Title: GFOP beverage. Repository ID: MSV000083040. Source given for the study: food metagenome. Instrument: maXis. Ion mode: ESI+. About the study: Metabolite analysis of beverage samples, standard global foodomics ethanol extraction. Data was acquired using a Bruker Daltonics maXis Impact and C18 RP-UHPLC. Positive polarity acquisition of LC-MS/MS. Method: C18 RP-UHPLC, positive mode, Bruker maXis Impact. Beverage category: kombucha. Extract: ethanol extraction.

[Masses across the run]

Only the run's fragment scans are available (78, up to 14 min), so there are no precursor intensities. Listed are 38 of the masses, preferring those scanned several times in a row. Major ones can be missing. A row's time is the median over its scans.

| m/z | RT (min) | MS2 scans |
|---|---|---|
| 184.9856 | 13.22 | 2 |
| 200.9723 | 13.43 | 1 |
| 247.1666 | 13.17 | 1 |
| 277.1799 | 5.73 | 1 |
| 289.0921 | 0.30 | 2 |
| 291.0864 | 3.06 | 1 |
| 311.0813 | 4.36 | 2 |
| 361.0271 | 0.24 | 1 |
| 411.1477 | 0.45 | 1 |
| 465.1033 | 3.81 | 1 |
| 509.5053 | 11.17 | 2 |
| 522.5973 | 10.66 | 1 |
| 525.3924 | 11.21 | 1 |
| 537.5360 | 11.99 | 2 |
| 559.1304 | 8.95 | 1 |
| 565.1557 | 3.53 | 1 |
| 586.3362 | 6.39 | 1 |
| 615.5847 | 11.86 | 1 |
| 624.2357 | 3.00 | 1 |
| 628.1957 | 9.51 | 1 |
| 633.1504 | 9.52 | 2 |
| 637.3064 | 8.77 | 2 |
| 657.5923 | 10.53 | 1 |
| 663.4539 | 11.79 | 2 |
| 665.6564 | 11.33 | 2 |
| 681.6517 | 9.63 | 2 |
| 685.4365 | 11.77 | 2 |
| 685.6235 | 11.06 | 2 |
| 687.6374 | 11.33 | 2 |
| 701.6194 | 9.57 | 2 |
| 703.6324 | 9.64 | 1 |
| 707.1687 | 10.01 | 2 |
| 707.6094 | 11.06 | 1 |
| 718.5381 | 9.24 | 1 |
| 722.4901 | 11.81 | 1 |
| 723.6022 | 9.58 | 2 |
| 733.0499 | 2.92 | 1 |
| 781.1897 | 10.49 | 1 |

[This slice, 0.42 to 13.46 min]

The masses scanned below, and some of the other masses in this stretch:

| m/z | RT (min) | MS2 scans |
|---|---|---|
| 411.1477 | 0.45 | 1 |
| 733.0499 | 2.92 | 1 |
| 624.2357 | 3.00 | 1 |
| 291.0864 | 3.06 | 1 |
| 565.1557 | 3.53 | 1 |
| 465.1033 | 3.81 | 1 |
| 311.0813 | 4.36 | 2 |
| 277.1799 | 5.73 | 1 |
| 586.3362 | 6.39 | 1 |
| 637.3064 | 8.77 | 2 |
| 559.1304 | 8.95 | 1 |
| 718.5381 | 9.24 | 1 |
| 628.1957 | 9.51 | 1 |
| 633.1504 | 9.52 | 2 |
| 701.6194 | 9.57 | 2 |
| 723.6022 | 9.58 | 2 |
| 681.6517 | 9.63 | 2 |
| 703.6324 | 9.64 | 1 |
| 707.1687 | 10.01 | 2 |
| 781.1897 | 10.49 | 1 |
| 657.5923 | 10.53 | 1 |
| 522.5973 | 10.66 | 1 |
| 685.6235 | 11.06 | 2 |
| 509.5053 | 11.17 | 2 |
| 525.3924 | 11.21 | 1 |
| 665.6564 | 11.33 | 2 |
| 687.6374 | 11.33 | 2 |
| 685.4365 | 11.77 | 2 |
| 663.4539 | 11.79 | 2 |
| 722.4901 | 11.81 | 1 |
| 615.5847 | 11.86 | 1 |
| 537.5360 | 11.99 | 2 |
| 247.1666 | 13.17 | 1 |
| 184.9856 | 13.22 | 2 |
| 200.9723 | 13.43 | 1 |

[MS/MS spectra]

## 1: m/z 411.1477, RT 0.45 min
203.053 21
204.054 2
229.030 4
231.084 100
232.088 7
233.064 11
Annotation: Neutral losses: C6H12O6 to 231.084. Candidate ion formulas, none certain: C21H23N4O3S+, score 0.12. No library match.

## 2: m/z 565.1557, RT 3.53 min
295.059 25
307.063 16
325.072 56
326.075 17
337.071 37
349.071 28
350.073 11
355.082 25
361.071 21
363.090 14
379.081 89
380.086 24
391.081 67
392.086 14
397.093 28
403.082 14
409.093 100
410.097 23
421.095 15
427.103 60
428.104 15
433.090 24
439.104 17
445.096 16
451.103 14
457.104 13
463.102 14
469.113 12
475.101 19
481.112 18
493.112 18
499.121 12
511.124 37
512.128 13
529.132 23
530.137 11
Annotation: Ion formula C26H29O14+; adduct and structure open. (p = 1.00). Class: Flavonoids.
Assigned peaks: 295.059 C17H11O5+; 325.072 C18H13O6+; 337.071 C19H13O6+; 355.082 C19H15O7+; 363.090 C14H19O11+; 397.093 C21H17O8+; 403.082 C23H15O7+; 427.103 C22H19O9+; 433.090 C24H17O8+; 439.104 C23H19O9+; 445.096 C18H21O13+; 451.103 C24H19O9+; 463.102 C25H19O9+; 469.113 C24H21O10+; 475.101 C26H19O9+; 481.112 C25H21O10+; 493.112 C26H21O10+; 499.121 C25H23O11+; 511.124 C26H23O11+; 529.132 C26H25O12+

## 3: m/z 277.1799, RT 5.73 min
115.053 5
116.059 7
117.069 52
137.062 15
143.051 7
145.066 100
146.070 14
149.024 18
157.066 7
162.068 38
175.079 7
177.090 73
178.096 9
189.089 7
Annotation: Best ion formula, uncertain: C17H25O3+. The call may need more than this one scan.

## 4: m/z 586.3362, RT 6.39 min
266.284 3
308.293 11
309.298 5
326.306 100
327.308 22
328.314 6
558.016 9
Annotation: Tentatively the lipid PI-Cer 20:0;O2 (C26H52NO11P, [M+H]+). (p = 0.92).
Assigned peaks: 308.293 C20H38NO+; 326.306 C20H40NO2+

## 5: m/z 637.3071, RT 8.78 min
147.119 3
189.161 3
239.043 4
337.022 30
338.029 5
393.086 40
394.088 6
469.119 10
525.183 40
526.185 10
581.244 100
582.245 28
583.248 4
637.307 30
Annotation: Best ion formula, uncertain: C33H51O8P2+. (p = 0.58).
Structure candidates for C33H50O8P2 [M+H]+, most likely first: CC(C)(C)c1ccc(OP2(=O)OCC3(CO2)COP(=O)(Oc2ccc(C(C)(C)C)cc2C(C)(C)C)OC3)c(C(C)(C)C)c1 (0.47); none of these (0.53)
Assigned peaks: 239.043 C4H17O7P2+; 393.086 C15H23O8P2+; 469.119 C21H27O8P2+; 525.183 C25H35O8P2+; 581.244 C29H43O8P2+; 637.307 precursor

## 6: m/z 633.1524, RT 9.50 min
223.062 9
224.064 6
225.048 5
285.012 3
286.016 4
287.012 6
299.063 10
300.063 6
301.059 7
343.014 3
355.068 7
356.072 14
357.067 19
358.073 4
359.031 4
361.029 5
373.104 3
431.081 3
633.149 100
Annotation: Reads as siloxane background ion. (p = 0.95)

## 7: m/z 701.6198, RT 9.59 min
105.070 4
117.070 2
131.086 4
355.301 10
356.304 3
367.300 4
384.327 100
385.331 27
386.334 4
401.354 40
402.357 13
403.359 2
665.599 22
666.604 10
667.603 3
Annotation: Best ion formula, uncertain: C44H81N2O4+. (p = 0.67). Class: Fatty Acyls.
Structure candidates for C44H80N2O4 [M+H]+, most likely first: CCCCCCC(O)CCCCCCCCCCC(=O)NCc1cccc(CNC(=O)CCCCCCCCCCC(O)CCCCCC)c1 (0.28); CCCCCCC(O)CCCCCCCCCCC(=O)NCc1ccc(CNC(=O)CCCCCCCCCCC(O)CCCCCC)cc1 (0.17); CCCCCCCC(O)CCCCCCCCCC(=O)NCc1cccc(CNC(=O)CCCCCCCCCC(O)CCCCCCC)c1 (0.03); none of these (0.52)
Assigned peaks: 105.070 C8H9+; 131.086 C10H11+; 355.301 C25H39O+; 367.300 C26H39O+; 384.327 C26H42NO+; 401.354 C26H45N2O+; 665.599 C44H77N2O2+

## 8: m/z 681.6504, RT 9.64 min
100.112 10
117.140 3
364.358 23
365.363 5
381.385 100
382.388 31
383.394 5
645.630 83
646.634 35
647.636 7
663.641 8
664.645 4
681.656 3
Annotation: Tentatively CCCCCCC(O)CCCCCCCCCCC(=O)NCCCCCCNC(=O)CCCCCCCCCCC(O)CCCCCC or a related isomer (C42H84N2O4, [M+H]+). (p = 0.51). Class: Fatty Acyls.
Assigned peaks: 100.112 C6H14N+; 364.358 C24H46NO+; 381.385 C24H49N2O+; 645.630 C42H81N2O2+; 663.641 C42H83N2O3+; 681.656 precursor

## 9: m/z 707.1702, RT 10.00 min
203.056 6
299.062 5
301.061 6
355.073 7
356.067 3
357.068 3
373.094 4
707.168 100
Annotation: Reads as siloxane background ion. A better scan would help confirm this. (p = 0.93)

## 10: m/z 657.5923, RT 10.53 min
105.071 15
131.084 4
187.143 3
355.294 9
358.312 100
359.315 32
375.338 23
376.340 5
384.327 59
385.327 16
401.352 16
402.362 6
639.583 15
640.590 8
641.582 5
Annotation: Best ion formula, uncertain: C42H77N2O3+. (p = 0.61).
Assigned peaks: 355.294 C20H39N2O3+; 358.312 C24H40NO+; 375.338 C24H43N2O+; 384.327 C26H42NO+; 401.352 C26H45N2O+; 639.583 C42H75N2O2+

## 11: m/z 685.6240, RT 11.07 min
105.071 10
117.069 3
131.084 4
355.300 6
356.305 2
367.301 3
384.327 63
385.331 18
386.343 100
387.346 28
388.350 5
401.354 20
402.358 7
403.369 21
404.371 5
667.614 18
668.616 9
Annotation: Best ion formula, uncertain: C44H81N2O3+. (p = 0.59).
Structure candidates for C44H80N2O3 [M+H]+, most likely first: CCCCCCCCCCCCCCCCCC(=O)NCc1cccc(CNC(=O)CCCCCCCCCCC(O)CCCCCC)c1 (0.26); none of these (0.74)
Assigned peaks: 105.071 C8H9+; 355.300 C25H39O+; 384.327 C26H42NO+; 386.343 C26H44NO+; 401.354 C26H45N2O+; 403.369 C26H47N2O+; 667.614 C44H79N2O2+

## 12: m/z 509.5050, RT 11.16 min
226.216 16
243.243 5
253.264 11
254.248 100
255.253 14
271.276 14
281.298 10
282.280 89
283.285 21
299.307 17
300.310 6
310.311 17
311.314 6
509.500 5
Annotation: Tentatively N-[2-(tetradecanoylamino)ethyl]hexadecanamide, CCCCCCCCCCCCCCCC(=O)NCCNC(=O)CCCCCCCCCCCCC or a related isomer (C32H64N2O2, [M+H]+). (p = 0.50). Class: Fatty Acyls.
Assigned peaks: 226.216 C14H28NO+; 243.243 C14H31N2O+; 253.264 C16H33N2+; 254.248 C16H32NO+; 271.276 C16H35N2O+; 282.280 C18H36NO+; 299.307 C18H39N2O+; 310.311 C20H40NO+; 509.500 precursor

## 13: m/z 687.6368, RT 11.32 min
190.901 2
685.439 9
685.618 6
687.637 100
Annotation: Ion formula C42H84N2NaO3+; adduct and structure open. This ion alone may not settle the call.

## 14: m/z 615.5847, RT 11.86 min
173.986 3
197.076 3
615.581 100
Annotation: Best ion formula, uncertain: C38H76N2NaO2+. This ion alone may not settle the call.

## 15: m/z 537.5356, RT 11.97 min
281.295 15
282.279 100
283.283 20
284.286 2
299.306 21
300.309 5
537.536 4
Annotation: Tentatively N-[2-(hexadecanoylamino)ethyl]hexadecanamide, CCCCCCCCCCCCCCCC(=O)NCCNC(=O)CCCCCCCCCCCCCCC or a related isomer (C34H68N2O2, [M+H]+). (p = 0.68).
Assigned peaks: 281.295 C18H37N2+; 282.279 C18H36NO+; 299.306 C18H39N2O+; 537.536 precursor

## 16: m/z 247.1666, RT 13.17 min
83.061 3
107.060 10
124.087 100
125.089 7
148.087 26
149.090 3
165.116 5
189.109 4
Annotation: Best ion formula, uncertain: C12H19N6+. (p = 0.74).
Assigned peaks: 107.060 C6H7N2+; 124.087 C6H10N3+; 148.087 C8H10N3+

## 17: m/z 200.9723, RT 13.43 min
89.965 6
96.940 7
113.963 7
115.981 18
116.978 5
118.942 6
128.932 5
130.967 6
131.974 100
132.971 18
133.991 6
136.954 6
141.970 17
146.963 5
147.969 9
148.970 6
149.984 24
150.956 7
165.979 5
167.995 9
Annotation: Reads as inorganic or metal-containing ion. (p = 0.80)

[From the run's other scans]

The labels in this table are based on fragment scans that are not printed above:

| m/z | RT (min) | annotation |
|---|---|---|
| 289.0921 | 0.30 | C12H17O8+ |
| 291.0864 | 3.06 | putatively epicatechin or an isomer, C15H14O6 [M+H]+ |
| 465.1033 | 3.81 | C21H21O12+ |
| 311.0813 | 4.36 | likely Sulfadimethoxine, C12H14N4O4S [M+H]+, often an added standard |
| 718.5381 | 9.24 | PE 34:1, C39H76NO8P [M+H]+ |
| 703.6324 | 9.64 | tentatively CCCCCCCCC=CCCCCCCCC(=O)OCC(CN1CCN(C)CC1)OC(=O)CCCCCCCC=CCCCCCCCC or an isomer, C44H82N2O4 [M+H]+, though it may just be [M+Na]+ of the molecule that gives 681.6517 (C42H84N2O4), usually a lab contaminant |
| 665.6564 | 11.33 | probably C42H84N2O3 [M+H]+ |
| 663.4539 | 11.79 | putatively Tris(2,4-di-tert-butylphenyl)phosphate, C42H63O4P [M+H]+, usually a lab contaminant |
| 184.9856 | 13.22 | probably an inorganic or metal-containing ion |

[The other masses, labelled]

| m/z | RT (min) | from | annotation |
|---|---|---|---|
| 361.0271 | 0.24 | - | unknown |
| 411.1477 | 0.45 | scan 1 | unknown |
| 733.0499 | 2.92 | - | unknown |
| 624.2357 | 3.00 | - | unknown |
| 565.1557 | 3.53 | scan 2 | C26H29O14+ |
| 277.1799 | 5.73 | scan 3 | tentatively C17H25O3+ |
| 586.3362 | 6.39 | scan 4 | tentatively PI-Cer 20:0;O2, C26H52NO11P [M+H]+ |
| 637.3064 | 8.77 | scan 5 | tentatively C33H51O8P2+ |
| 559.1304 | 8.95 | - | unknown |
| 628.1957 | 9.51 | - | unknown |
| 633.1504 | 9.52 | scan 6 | probably a siloxane background ion |
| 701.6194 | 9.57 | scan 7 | tentatively C44H81N2O4+ |
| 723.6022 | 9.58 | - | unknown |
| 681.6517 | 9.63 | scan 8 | tentatively CCCCCCC(O)CCCCCCCCCCC(=O)NCCCCCCNC(=O)CCCCCCCCCCC(O)CCCCCC or an isomer, C42H84N2O4 [M+H]+, usually a lab contaminant |
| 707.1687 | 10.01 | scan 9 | probably a siloxane background ion |
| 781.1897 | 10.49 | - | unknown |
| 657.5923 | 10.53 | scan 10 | tentatively C42H77N2O3+ |
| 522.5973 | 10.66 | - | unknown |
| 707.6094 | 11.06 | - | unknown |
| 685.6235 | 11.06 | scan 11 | tentatively C44H81N2O3+ |
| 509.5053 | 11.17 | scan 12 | tentatively N-[2-(tetradecanoylamino)ethyl]hexadecanamide or an isomer, C32H64N2O2 [M+H]+, usually a lab contaminant |
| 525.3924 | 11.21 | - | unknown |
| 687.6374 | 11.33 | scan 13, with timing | probably [M+Na]+ of the molecule that gives 665.6564 (C42H84N2O3) |
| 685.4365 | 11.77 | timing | probably [M+Na]+ of the molecule that gives 663.4539 (putatively Tris(2,4-di-tert-butylphenyl)phosphate), usually a lab contaminant |
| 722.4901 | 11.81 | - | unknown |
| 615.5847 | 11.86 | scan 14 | tentatively C38H76N2NaO2+ |
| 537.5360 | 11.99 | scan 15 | tentatively N-[2-(hexadecanoylamino)ethyl]hexadecanamide or an isomer, C34H68N2O2 [M+H]+, usually a lab contaminant |
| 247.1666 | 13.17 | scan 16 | tentatively C12H19N6+ |
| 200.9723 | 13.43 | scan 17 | probably an inorganic or metal-containing ion |

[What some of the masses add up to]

- At 11.33 min, 2 masses probably come from one molecule, C42H84N2O3: 665.6564 [M+H]+ and 687.6374 [M+Na]+.
- At 11.79 min, 2 masses probably come from one molecule, putatively Tris(2,4-di-tert-butylphenyl)phosphate (C42H63O4P), usually a lab contaminant: 663.4539 [M+H]+ and 685.4365 [M+Na]+.